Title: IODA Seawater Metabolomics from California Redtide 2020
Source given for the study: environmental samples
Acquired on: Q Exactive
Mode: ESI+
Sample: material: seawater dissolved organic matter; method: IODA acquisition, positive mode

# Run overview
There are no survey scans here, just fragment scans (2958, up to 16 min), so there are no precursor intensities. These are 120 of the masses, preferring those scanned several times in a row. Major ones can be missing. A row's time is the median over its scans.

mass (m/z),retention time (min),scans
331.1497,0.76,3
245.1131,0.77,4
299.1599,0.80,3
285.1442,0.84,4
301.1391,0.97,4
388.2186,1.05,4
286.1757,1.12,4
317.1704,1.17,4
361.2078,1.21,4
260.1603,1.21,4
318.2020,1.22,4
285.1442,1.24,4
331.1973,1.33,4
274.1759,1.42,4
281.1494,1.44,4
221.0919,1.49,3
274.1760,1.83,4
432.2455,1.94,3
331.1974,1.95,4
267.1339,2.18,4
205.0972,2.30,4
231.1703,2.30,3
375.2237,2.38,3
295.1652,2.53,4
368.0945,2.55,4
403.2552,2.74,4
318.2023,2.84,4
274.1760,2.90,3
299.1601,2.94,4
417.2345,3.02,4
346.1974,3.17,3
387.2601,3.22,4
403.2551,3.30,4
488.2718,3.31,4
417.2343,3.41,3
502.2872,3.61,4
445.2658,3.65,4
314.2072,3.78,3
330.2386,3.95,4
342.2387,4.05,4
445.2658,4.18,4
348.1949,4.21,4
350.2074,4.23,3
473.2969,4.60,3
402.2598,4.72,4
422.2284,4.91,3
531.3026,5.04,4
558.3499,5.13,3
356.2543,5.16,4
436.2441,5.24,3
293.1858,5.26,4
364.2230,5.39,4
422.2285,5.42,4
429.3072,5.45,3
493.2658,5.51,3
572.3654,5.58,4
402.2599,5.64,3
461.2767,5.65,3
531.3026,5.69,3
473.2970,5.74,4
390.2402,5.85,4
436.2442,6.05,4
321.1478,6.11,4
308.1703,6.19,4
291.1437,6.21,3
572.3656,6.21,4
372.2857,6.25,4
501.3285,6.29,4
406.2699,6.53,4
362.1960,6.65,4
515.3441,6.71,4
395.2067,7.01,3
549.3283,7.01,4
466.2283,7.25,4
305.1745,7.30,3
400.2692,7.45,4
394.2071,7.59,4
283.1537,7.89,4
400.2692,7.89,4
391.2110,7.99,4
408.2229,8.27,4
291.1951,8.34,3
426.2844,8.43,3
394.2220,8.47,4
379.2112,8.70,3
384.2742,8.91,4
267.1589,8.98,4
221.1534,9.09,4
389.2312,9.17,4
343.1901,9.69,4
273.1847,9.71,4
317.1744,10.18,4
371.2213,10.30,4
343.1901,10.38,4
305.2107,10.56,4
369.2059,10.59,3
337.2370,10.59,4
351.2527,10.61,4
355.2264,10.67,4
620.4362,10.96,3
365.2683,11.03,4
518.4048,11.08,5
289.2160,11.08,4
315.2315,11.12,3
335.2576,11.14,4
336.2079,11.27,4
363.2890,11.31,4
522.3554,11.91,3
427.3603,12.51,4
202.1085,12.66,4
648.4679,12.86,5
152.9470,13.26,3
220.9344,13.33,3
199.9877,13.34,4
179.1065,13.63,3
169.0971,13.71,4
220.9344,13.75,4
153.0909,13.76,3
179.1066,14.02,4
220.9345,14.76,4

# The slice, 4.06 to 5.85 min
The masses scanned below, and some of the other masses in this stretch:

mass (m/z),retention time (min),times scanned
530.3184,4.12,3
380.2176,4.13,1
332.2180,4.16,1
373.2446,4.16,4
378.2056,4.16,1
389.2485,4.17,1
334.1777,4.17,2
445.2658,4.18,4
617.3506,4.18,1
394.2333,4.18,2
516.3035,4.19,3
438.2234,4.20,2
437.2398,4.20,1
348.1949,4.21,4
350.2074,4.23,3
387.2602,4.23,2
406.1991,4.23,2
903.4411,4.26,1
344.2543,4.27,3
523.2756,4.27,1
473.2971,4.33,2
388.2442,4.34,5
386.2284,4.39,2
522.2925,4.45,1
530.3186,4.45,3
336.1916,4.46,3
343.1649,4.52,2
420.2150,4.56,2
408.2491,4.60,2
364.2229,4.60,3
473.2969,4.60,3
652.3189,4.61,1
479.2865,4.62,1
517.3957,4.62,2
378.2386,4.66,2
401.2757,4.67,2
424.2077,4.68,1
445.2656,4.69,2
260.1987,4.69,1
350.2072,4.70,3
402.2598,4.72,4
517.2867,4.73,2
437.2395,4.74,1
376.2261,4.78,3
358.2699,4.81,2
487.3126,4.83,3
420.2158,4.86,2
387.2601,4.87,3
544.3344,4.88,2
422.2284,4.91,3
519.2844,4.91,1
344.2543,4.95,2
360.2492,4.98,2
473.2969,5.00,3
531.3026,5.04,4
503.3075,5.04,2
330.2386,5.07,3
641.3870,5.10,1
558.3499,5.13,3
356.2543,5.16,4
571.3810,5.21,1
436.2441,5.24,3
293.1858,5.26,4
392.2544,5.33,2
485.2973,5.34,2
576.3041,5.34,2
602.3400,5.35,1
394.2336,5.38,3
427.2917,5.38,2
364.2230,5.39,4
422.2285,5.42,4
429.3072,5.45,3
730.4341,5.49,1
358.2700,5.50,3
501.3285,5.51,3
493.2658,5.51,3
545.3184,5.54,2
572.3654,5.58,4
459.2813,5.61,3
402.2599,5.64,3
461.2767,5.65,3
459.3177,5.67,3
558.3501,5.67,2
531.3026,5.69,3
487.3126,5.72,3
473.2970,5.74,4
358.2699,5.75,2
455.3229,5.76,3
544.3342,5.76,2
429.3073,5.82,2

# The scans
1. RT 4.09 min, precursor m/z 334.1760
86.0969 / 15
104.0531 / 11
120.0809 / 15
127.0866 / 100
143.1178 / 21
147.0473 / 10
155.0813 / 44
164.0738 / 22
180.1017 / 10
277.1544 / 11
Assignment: Ion formula probably C17H24N3O4+. Estimated probability 0.68.
Peaks:
277.1544: C15H21N2O3+ (loss of C2H3NO)
180.1017: C10H14NO2+
155.0813: C7H11N2O2+
143.1178: C7H15N2O+
127.0866: C6H11N2O+
120.0809: C8H10N+
86.0969: C5H12N+
Structure candidates for C17H23N3O4 [M+H]+, most likely first:
COC(=O)C(Cc1ccccc1)NC(=O)C1CCCN1C(=O)CN (in silico) 12%
other 88%

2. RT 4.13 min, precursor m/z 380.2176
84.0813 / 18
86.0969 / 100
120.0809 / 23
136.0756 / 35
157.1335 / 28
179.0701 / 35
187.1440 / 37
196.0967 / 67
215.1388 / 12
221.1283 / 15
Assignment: C19H30N3O5+; most likely C19H29N3O5 as [M+H]+. No structure assigned. Estimated probability 0.99. Likely class: Polypeptides.
Peaks:
221.1283: C12H17N2O2+
215.1388: C10H19N2O3+
196.0967: C10H14NO3+
187.1440: C9H19N2O2+
179.0701: C10H11O3+
157.1335: C8H17N2O+
136.0756: C8H10NO+
120.0809: C8H10N+
86.0969: C5H12N+
84.0813: C5H10N+

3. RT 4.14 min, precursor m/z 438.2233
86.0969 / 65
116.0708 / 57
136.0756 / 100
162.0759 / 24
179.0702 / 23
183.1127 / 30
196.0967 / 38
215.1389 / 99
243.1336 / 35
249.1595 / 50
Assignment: C21H32N3O7+; most likely C21H31N3O7 as [M+H]+. No structure assigned. Estimated probability 1.00.
Peaks:
249.1595: C14H21N2O2+
243.1336: C11H19N2O4+
215.1389: C10H19N2O3+
196.0967: C10H14NO3+
183.1127: C9H15N2O2+
179.0702: C10H11O3+
162.0759: C6H12NO4+
136.0756: C8H10NO+
116.0708: C5H10NO2+
86.0969: C5H12N+

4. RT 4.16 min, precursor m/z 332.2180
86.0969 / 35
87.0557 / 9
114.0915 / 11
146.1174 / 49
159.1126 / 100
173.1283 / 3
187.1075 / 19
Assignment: C15H30N3O5+; most likely C15H29N3O5 as [M+H]+. No structure assigned. Estimated probability 1.00.
Peaks:
187.1075: C8H15N2O3+
159.1126: C7H15N2O2+
146.1174: C7H16NO2+
114.0915: C6H12NO+
87.0557: C3H7N2O+
86.0969: C5H12N+

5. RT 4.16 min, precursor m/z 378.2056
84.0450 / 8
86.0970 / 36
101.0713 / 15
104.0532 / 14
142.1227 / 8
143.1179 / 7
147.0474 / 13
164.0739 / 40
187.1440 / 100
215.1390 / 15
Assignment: C16H32N3O5S+; most likely C16H31N3O5S as [M+H]+. No structure assigned. Estimated probability 0.98.
Peaks:
215.1390: C10H19N2O3+
187.1440: C9H19N2O2+
164.0739: C6H14NO2S+
147.0474: C6H11O2S+
143.1179: C7H15N2O+
142.1227: C8H16NO+
104.0532: C4H10NS+
101.0713: C4H9N2O+
86.0970: C5H12N+
84.0450: C4H6NO+

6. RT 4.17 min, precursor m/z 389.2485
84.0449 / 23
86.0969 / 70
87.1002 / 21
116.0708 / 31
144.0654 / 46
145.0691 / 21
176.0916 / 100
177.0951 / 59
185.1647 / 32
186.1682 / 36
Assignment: By mass alone: 144.0654 C6H10NO3+, 116.0708 C5H10NO2+, 86.0969 C5H12N+, 84.0449 C4H6NO+. Possible markers: 86.0969 (leucine or isoleucine immonium), 84.0449 (glutamate or glutamine fragment).

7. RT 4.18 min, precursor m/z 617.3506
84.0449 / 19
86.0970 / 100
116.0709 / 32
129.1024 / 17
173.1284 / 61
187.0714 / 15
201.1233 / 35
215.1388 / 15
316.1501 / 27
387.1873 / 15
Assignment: C27H49N6O10+; most likely C27H48N6O10 as [M+H]+. No structure assigned. Estimated probability 0.94.
Peaks:
387.1873: C16H27N4O7+
316.1501: C13H22N3O6+
215.1388: C10H19N2O3+
201.1233: C9H17N2O3+
187.0714: C7H11N2O4+
173.1284: C8H17N2O2+
129.1024: C6H13N2O+
116.0709: C5H10NO2+
86.0970: C5H12N+
84.0449: C4H6NO+

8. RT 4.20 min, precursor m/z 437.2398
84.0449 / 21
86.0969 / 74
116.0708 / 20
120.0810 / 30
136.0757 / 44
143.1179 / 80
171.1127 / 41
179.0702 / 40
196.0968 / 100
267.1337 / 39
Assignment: C21H33N4O6+; most likely C21H32N4O6 as [M+H]+. No structure assigned. Estimated probability 0.96.
Peaks:
267.1337: C13H19N2O4+
196.0968: C10H14NO3+
179.0702: C10H11O3+
171.1127: C8H15N2O2+
143.1179: C7H15N2O+
136.0757: C8H10NO+
120.0810: C8H10N+
116.0708: C5H10NO2+
86.0969: C5H12N+
84.0449: C4H6NO+

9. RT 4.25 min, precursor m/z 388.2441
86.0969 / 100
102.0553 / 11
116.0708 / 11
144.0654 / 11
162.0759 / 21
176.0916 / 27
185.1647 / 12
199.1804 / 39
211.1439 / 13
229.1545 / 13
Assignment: C18H34N3O6+; most likely C18H33N3O6 as [M+H]+. No structure assigned. Estimated probability 0.99.
Peaks:
229.1545: C11H21N2O3+
211.1439: C11H19N2O2+
199.1804: C11H23N2O+
185.1647: C10H21N2O+
176.0916: C7H14NO4+
162.0759: C6H12NO4+
144.0654: C6H10NO3+
116.0708: C5H10NO2+
102.0553: C4H8NO2+
86.0969: C5H12N+

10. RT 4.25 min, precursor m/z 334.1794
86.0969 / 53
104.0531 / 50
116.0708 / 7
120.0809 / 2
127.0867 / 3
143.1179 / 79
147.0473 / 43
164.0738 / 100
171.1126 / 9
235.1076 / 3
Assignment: C14H28N3O4S+; most likely C14H27N3O4S as [M+H]+. No structure assigned. Estimated probability 0.98.
Peaks:
171.1126: C8H15N2O2+
164.0738: C6H14NO2S+
147.0473: C6H11O2S+
143.1179: C7H15N2O+
116.0708: C5H10NO2+
104.0531: C4H10NS+
86.0969: C5H12N+

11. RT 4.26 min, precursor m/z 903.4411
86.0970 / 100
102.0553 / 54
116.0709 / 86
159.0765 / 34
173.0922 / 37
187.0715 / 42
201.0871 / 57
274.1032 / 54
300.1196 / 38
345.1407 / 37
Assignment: By mass alone: 173.0922 C7H13N2O3+, 159.0765 C6H11N2O3+, 116.0709 C5H10NO2+, 102.0553 C4H8NO2+, 86.0970 C5H12N+. Possible markers: 86.0970 (leucine or isoleucine immonium).

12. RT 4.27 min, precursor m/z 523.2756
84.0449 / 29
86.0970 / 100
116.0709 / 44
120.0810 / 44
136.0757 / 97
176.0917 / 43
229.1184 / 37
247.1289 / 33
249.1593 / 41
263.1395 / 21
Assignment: Ion formula probably C25H39N4O8+. This spectrum alone may not be enough to confirm it. Estimated probability 0.56.
Peaks:
263.1395: C14H19N2O3+
249.1593: C14H21N2O2+
247.1289: C10H19N2O5+
229.1184: C10H17N2O4+
176.0917: C7H14NO4+
136.0757: C8H10NO+
120.0810: C8H10N+
116.0709: C5H10NO2+
86.0970: C5H12N+
84.0449: C4H6NO+

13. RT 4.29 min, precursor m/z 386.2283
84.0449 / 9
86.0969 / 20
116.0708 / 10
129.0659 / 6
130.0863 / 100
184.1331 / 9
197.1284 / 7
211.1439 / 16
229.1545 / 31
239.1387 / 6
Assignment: C18H32N3O6+; most likely C18H31N3O6 as [M+H]+. No structure assigned. Estimated probability 0.95.
Peaks:
239.1387: C12H19N2O3+
229.1545: C11H21N2O3+
211.1439: C11H19N2O2+
197.1284: C10H17N2O2+
184.1331: C10H18NO2+
130.0863: C6H12NO2+
129.0659: C5H9N2O2+
116.0708: C5H10NO2+
86.0969: C5H12N+
84.0449: C4H6NO+

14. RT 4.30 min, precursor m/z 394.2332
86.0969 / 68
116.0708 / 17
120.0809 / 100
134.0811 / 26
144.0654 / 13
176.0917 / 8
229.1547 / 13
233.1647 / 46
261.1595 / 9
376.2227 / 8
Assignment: C20H32N3O5+; most likely C20H31N3O5 as [M+H]+. No structure assigned. Estimated probability 1.00.
Peaks:
376.2227: C20H30N3O4+ (loss of H2O)
261.1595: C15H21N2O2+
233.1647: C14H21N2O+
229.1547: C11H21N2O3+
176.0917: C7H14NO4+
144.0654: C6H10NO3+
134.0811: C5H12NO3+
120.0809: C8H10N+
116.0708: C5H10NO2+
86.0969: C5H12N+

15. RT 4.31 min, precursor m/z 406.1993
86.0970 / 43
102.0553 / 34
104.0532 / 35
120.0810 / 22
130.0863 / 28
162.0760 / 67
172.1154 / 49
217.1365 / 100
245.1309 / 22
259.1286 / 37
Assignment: C17H32N3O6S+; most likely C17H31N3O6S as [M+H]+. No structure assigned. Estimated probability 0.96.
Peaks:
259.1286: C11H19N2O5+
217.1365: C10H21N2OS+
172.1154: C9H18NS+
162.0760: C6H12NO4+
130.0863: C6H12NO2+
120.0810: C8H10N+
104.0532: C4H10NS+
102.0553: C4H8NO2+
86.0970: C5H12N+

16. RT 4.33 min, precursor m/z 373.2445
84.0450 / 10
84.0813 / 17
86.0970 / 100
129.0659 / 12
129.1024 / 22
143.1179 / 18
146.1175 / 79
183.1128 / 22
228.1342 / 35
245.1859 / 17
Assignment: C17H33N4O5+; most likely C17H32N4O5 as [M+H]+. No structure assigned. Estimated probability 0.90.
Peaks:
245.1859: C12H25N2O3+
228.1342: C10H18N3O3+
183.1128: C9H15N2O2+
146.1175: C7H16NO2+
143.1179: C7H15N2O+
129.1024: C6H13N2O+
129.0659: C5H9N2O2+
86.0970: C5H12N+
84.0813: C5H10N+
84.0450: C4H6NO+

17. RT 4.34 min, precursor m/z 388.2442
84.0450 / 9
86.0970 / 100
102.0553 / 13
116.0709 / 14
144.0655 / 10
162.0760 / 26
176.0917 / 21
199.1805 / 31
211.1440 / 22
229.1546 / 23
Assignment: C18H34N3O6+; most likely C18H33N3O6 as [M+H]+. No structure assigned. Estimated probability 1.00.
Peaks:
229.1546: C11H21N2O3+
211.1440: C11H19N2O2+
199.1805: C11H23N2O+
176.0917: C7H14NO4+
162.0760: C6H12NO4+
144.0655: C6H10NO3+
116.0709: C5H10NO2+
102.0553: C4H8NO2+
86.0970: C5H12N+
84.0450: C4H6NO+

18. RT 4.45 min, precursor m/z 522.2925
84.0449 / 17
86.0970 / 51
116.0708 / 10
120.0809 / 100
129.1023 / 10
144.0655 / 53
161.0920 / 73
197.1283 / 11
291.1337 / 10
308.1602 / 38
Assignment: By mass alone: 161.0920 C6H13N2O3+, 144.0655 C6H10NO3+, 129.1023 C6H13N2O+, 120.0809 C8H10N+, 116.0708 C5H10NO2+, 86.0970 C5H12N+, 84.0449 C4H6NO+. Possible markers: 120.0809 (phenylalanine immonium), 86.0970 (leucine or isoleucine immonium), 84.0449 (glutamate or glutamine fragment).

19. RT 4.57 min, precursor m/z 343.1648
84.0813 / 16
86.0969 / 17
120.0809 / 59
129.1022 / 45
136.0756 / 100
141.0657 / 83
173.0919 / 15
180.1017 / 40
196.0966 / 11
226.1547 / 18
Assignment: Ranked ion formulas (unconfirmed): C19H23N2O4+, score 0.80. Top candidate: [M+H]+ of C19H22N2O4. Assuming C19H23N2O4+: fragments: 196.0966 C10H14NO3+, 180.1017 C10H14NO2+, 173.0919 C7H13N2O3+, 141.0657 C6H9N2O2+, 136.0756 C8H10NO+, 129.1022 C6H13N2O+, 120.0809 C8H10N+, 86.0969 C5H12N+, 84.0813 C5H10N+.

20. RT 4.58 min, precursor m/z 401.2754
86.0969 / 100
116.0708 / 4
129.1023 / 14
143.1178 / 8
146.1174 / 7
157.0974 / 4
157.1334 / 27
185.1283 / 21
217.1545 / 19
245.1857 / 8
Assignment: C19H37N4O5+; most likely C19H36N4O5 as [M+H]+. No structure assigned. Estimated probability 0.82.
Peaks:
245.1857: C12H25N2O3+
217.1545: C10H21N2O3+
185.1283: C9H17N2O2+
157.1334: C8H17N2O+
157.0974: C7H13N2O2+
146.1174: C7H16NO2+
143.1178: C7H15N2O+
129.1023: C6H13N2O+
116.0708: C5H10NO2+
86.0969: C5H12N+

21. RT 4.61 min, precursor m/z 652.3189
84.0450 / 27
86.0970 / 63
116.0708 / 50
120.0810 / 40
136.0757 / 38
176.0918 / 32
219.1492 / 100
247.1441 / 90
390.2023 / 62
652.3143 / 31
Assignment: By mass alone: 136.0757 C8H10NO+, 120.0810 C8H10N+, 116.0708 C5H10NO2+, 86.0970 C5H12N+, 84.0450 C4H6NO+. Possible markers: 136.0757 (tyrosine immonium), 120.0810 (phenylalanine immonium), 86.0970 (leucine or isoleucine immonium).

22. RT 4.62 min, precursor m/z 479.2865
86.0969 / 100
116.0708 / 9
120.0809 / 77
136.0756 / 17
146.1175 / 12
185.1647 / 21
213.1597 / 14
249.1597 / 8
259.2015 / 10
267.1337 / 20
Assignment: By mass alone: 146.1175 C7H16NO2+, 136.0756 C8H10NO+, 120.0809 C8H10N+, 116.0708 C5H10NO2+, 86.0969 C5H12N+. Possible markers: 136.0756 (tyrosine immonium), 120.0809 (phenylalanine immonium), 86.0969 (leucine or isoleucine immonium).

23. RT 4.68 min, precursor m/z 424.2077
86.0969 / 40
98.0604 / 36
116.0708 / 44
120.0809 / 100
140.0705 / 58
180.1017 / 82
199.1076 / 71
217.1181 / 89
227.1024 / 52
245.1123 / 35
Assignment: Ion formula probably C20H30N3O7+. Estimated probability 0.63.
Peaks:
227.1024: C10H15N2O4+
217.1181: C9H17N2O4+
199.1076: C9H15N2O3+
180.1017: C10H14NO2+
140.0705: C7H10NO2+
120.0809: C8H10N+
116.0708: C5H10NO2+
98.0604: C5H8NO+
86.0969: C5H12N+

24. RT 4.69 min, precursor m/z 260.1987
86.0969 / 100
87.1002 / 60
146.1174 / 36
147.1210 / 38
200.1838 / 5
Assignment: By mass alone: 146.1174 C7H16NO2+, 86.0969 C5H12N+. Possible markers: 86.0969 (leucine or isoleucine immonium).

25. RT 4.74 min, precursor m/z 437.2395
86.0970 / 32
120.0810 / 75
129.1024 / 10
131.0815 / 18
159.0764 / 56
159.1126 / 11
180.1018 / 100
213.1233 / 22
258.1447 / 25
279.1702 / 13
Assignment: C21H33N4O6+; most likely C21H32N4O6 as [M+H]+. No structure assigned. Estimated probability 0.79.
Peaks:
279.1702: C15H23N2O3+
258.1447: C11H20N3O4+
213.1233: C10H17N2O3+
180.1018: C10H14NO2+
159.1126: C7H15N2O2+
159.0764: C6H11N2O3+
131.0815: C5H11N2O2+
129.1024: C6H13N2O+
120.0810: C8H10N+
86.0970: C5H12N+

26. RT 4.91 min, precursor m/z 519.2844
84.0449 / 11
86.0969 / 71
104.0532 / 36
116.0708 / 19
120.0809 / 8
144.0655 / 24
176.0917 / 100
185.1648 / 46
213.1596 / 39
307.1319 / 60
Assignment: By mass alone: 144.0655 C6H10NO3+, 120.0809 C8H10N+, 116.0708 C5H10NO2+, 86.0969 C5H12N+, 84.0449 C4H6NO+. Possible markers: 86.0969 (leucine or isoleucine immonium).

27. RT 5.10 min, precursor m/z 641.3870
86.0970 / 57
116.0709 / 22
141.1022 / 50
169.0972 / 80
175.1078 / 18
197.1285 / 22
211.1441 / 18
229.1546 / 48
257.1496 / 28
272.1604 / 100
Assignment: By mass alone: 169.0972 C8H13N2O2+, 141.1022 C7H13N2O+, 116.0709 C5H10NO2+, 86.0970 C5H12N+. Possible markers: 86.0970 (leucine or isoleucine immonium). Ranked ion formulas (unconfirmed): C30H53N6O9+, score 0.19.

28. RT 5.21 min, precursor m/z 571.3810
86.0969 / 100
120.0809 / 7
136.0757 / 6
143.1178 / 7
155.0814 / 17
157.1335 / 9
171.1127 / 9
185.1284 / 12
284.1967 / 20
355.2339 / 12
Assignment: By mass alone: 171.1127 C8H15N2O2+, 157.1335 C8H17N2O+, 155.0814 C7H11N2O2+, 143.1178 C7H15N2O+, 136.0757 C8H10NO+, 120.0809 C8H10N+, 86.0969 C5H12N+. Possible markers: 86.0969 (leucine or isoleucine immonium). Ranked ion formulas (unconfirmed): C27H51N6O7+, score 0.23.

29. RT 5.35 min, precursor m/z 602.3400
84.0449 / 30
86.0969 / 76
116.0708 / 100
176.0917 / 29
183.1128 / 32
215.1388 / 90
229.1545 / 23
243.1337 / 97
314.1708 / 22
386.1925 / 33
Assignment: Ion formula probably C27H48N5O10+. Estimated probability 0.59.
Peaks:
386.1925: C17H28N3O7+
314.1708: C14H24N3O5+
243.1337: C11H19N2O4+
229.1545: C11H21N2O3+
215.1388: C10H19N2O3+
183.1128: C9H15N2O2+
176.0917: C7H14NO4+
116.0708: C5H10NO2+
86.0969: C5H12N+
84.0449: C4H6NO+

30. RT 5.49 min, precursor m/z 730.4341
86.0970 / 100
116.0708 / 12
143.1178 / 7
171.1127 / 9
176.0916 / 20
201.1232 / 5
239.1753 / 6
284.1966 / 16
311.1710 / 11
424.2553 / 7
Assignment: By mass alone: 171.1127 C8H15N2O2+, 143.1178 C7H15N2O+, 116.0708 C5H10NO2+, 86.0970 C5H12N+. Possible markers: 86.0970 (leucine or isoleucine immonium).

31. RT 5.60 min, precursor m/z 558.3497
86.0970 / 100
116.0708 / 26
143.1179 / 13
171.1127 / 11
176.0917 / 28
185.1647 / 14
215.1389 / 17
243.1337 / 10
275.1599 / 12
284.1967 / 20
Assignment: C26H48N5O8+; most likely C26H47N5O8 as [M+H]+. No structure assigned. This scan alone may not settle the call. Estimated probability 0.72.
Peaks:
284.1967: C14H26N3O3+
275.1599: C12H23N2O5+
243.1337: C11H19N2O4+
215.1389: C10H19N2O3+
185.1647: C10H21N2O+
176.0917: C7H14NO4+
171.1127: C8H15N2O2+
143.1179: C7H15N2O+
116.0708: C5H10NO2+
86.0970: C5H12N+

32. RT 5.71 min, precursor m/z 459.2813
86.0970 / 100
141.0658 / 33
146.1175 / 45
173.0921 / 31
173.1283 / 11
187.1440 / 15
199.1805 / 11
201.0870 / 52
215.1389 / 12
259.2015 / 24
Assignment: C21H39N4O7+; most likely C21H38N4O7 as [M+H]+. No structure assigned. Estimated probability 0.94.
Peaks:
259.2015: C13H27N2O3+
215.1389: C10H19N2O3+
201.0870: C8H13N2O4+
199.1805: C11H23N2O+
187.1440: C9H19N2O2+
173.1283: C8H17N2O2+
173.0921: C7H13N2O3+
146.1175: C7H16NO2+
141.0658: C6H9N2O2+
86.0970: C5H12N+

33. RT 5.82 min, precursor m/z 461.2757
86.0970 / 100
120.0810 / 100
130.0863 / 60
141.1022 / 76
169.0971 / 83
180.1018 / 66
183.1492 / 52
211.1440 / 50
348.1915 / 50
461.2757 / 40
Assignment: C24H37N4O5+; most likely C24H36N4O5 as [M+H]+. No structure assigned. Estimated probability 0.92. Likely class: Polypeptides.
Peaks:
461.2757: C24H37N4O5+ precursor
348.1915: C18H26N3O4+
211.1440: C11H19N2O2+
183.1492: C10H19N2O+
180.1018: C10H14NO2+
169.0971: C8H13N2O2+
141.1022: C7H13N2O+
130.0863: C6H12NO2+
120.0810: C8H10N+
86.0970: C5H12N+
Structure candidates for C24H36N4O5 [M+H]+, most likely first:
COC(=O)C(Cc1ccccc1)NC(=O)C(C)NC(=O)C1CCCN1C(=O)C(N)CC(C)C (in silico) 10%
CCC(C)C(N)C(=O)N1CCCC1C(=O)NC(C)C(=O)NC(Cc1ccccc1)C(=O)OC (in silico) 5%
other 85%

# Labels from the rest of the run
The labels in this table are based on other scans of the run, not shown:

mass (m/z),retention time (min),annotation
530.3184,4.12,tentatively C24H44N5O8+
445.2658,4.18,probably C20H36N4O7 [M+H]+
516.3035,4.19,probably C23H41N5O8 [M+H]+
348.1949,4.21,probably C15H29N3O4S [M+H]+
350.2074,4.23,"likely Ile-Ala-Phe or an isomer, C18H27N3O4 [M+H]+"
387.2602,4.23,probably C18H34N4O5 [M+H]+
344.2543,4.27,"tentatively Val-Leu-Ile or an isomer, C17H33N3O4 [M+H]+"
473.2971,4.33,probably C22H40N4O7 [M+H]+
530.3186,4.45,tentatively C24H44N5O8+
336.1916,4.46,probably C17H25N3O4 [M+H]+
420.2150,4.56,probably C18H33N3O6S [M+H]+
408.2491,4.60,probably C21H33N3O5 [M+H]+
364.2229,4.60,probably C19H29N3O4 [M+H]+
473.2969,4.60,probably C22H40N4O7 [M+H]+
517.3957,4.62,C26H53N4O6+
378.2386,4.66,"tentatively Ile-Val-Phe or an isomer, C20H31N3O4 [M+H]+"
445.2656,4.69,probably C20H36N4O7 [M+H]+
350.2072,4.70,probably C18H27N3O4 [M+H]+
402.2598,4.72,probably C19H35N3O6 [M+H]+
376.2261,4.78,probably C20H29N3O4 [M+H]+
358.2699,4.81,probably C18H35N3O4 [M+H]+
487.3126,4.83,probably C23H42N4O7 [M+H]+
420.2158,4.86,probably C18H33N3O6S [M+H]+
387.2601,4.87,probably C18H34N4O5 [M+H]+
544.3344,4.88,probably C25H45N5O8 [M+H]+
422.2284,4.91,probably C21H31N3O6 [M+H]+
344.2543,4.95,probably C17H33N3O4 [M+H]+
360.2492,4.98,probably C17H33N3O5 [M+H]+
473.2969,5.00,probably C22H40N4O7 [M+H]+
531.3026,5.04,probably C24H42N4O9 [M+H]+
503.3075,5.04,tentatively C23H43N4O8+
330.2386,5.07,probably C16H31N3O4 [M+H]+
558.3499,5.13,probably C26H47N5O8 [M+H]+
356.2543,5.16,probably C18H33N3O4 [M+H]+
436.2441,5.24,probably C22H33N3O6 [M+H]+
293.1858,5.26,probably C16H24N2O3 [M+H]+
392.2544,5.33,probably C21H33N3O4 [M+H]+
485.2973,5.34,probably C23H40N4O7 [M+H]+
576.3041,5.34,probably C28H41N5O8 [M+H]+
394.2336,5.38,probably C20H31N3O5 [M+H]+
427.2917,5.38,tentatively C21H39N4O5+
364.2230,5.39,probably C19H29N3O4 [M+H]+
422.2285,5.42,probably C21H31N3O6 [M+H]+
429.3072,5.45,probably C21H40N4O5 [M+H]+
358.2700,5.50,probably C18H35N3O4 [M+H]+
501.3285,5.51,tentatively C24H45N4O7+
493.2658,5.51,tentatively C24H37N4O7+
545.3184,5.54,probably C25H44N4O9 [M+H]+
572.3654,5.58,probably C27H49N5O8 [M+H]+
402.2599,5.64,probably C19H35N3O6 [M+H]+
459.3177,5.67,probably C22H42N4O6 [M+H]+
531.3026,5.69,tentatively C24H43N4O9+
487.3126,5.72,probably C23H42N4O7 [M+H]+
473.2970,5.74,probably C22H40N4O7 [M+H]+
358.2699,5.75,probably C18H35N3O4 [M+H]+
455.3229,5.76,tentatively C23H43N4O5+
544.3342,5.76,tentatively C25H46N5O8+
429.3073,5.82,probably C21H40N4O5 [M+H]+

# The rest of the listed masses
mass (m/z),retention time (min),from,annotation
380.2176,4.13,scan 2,probably C19H29N3O5 [M+H]+
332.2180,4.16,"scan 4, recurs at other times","probably C15H29N3O5 [M+H]+ (perhaps background, or a peak's tail)"
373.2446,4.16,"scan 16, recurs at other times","probably C17H32N4O5 [M+H]+ (perhaps background, or a peak's tail)"
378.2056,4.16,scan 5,probably C16H31N3O5S [M+H]+
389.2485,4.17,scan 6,unknown
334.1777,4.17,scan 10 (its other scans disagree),probably C14H27N3O4S [M+H]+
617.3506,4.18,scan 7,probably C27H48N6O10 [M+H]+
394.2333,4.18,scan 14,probably C20H31N3O5 [M+H]+
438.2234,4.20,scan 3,probably C21H31N3O7 [M+H]+
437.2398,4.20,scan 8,probably C21H32N4O6 [M+H]+
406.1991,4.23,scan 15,probably C17H31N3O6S [M+H]+
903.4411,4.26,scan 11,unknown
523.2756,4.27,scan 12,tentatively C25H39N4O8+
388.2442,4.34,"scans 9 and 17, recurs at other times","probably C18H33N3O6 [M+H]+ (perhaps background, or a peak's tail)"
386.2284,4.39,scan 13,probably C18H31N3O6 [M+H]+
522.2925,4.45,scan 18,unknown
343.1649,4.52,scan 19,unknown
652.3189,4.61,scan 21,unknown
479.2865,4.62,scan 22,unknown
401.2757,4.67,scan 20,probably C19H36N4O5 [M+H]+
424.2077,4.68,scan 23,tentatively C20H30N3O7+
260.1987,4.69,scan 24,unknown
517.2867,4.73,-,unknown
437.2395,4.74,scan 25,probably C21H32N4O6 [M+H]+
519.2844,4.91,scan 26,unknown
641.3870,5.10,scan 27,unknown
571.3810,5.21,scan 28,unknown
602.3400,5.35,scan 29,tentatively C27H48N5O10+
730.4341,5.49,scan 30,unknown
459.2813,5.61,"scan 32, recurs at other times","probably C21H38N4O7 [M+H]+ (perhaps background, or a peak's tail)"
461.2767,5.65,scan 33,probably C24H36N4O5 [M+H]+
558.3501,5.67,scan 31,probably C26H47N5O8 [M+H]+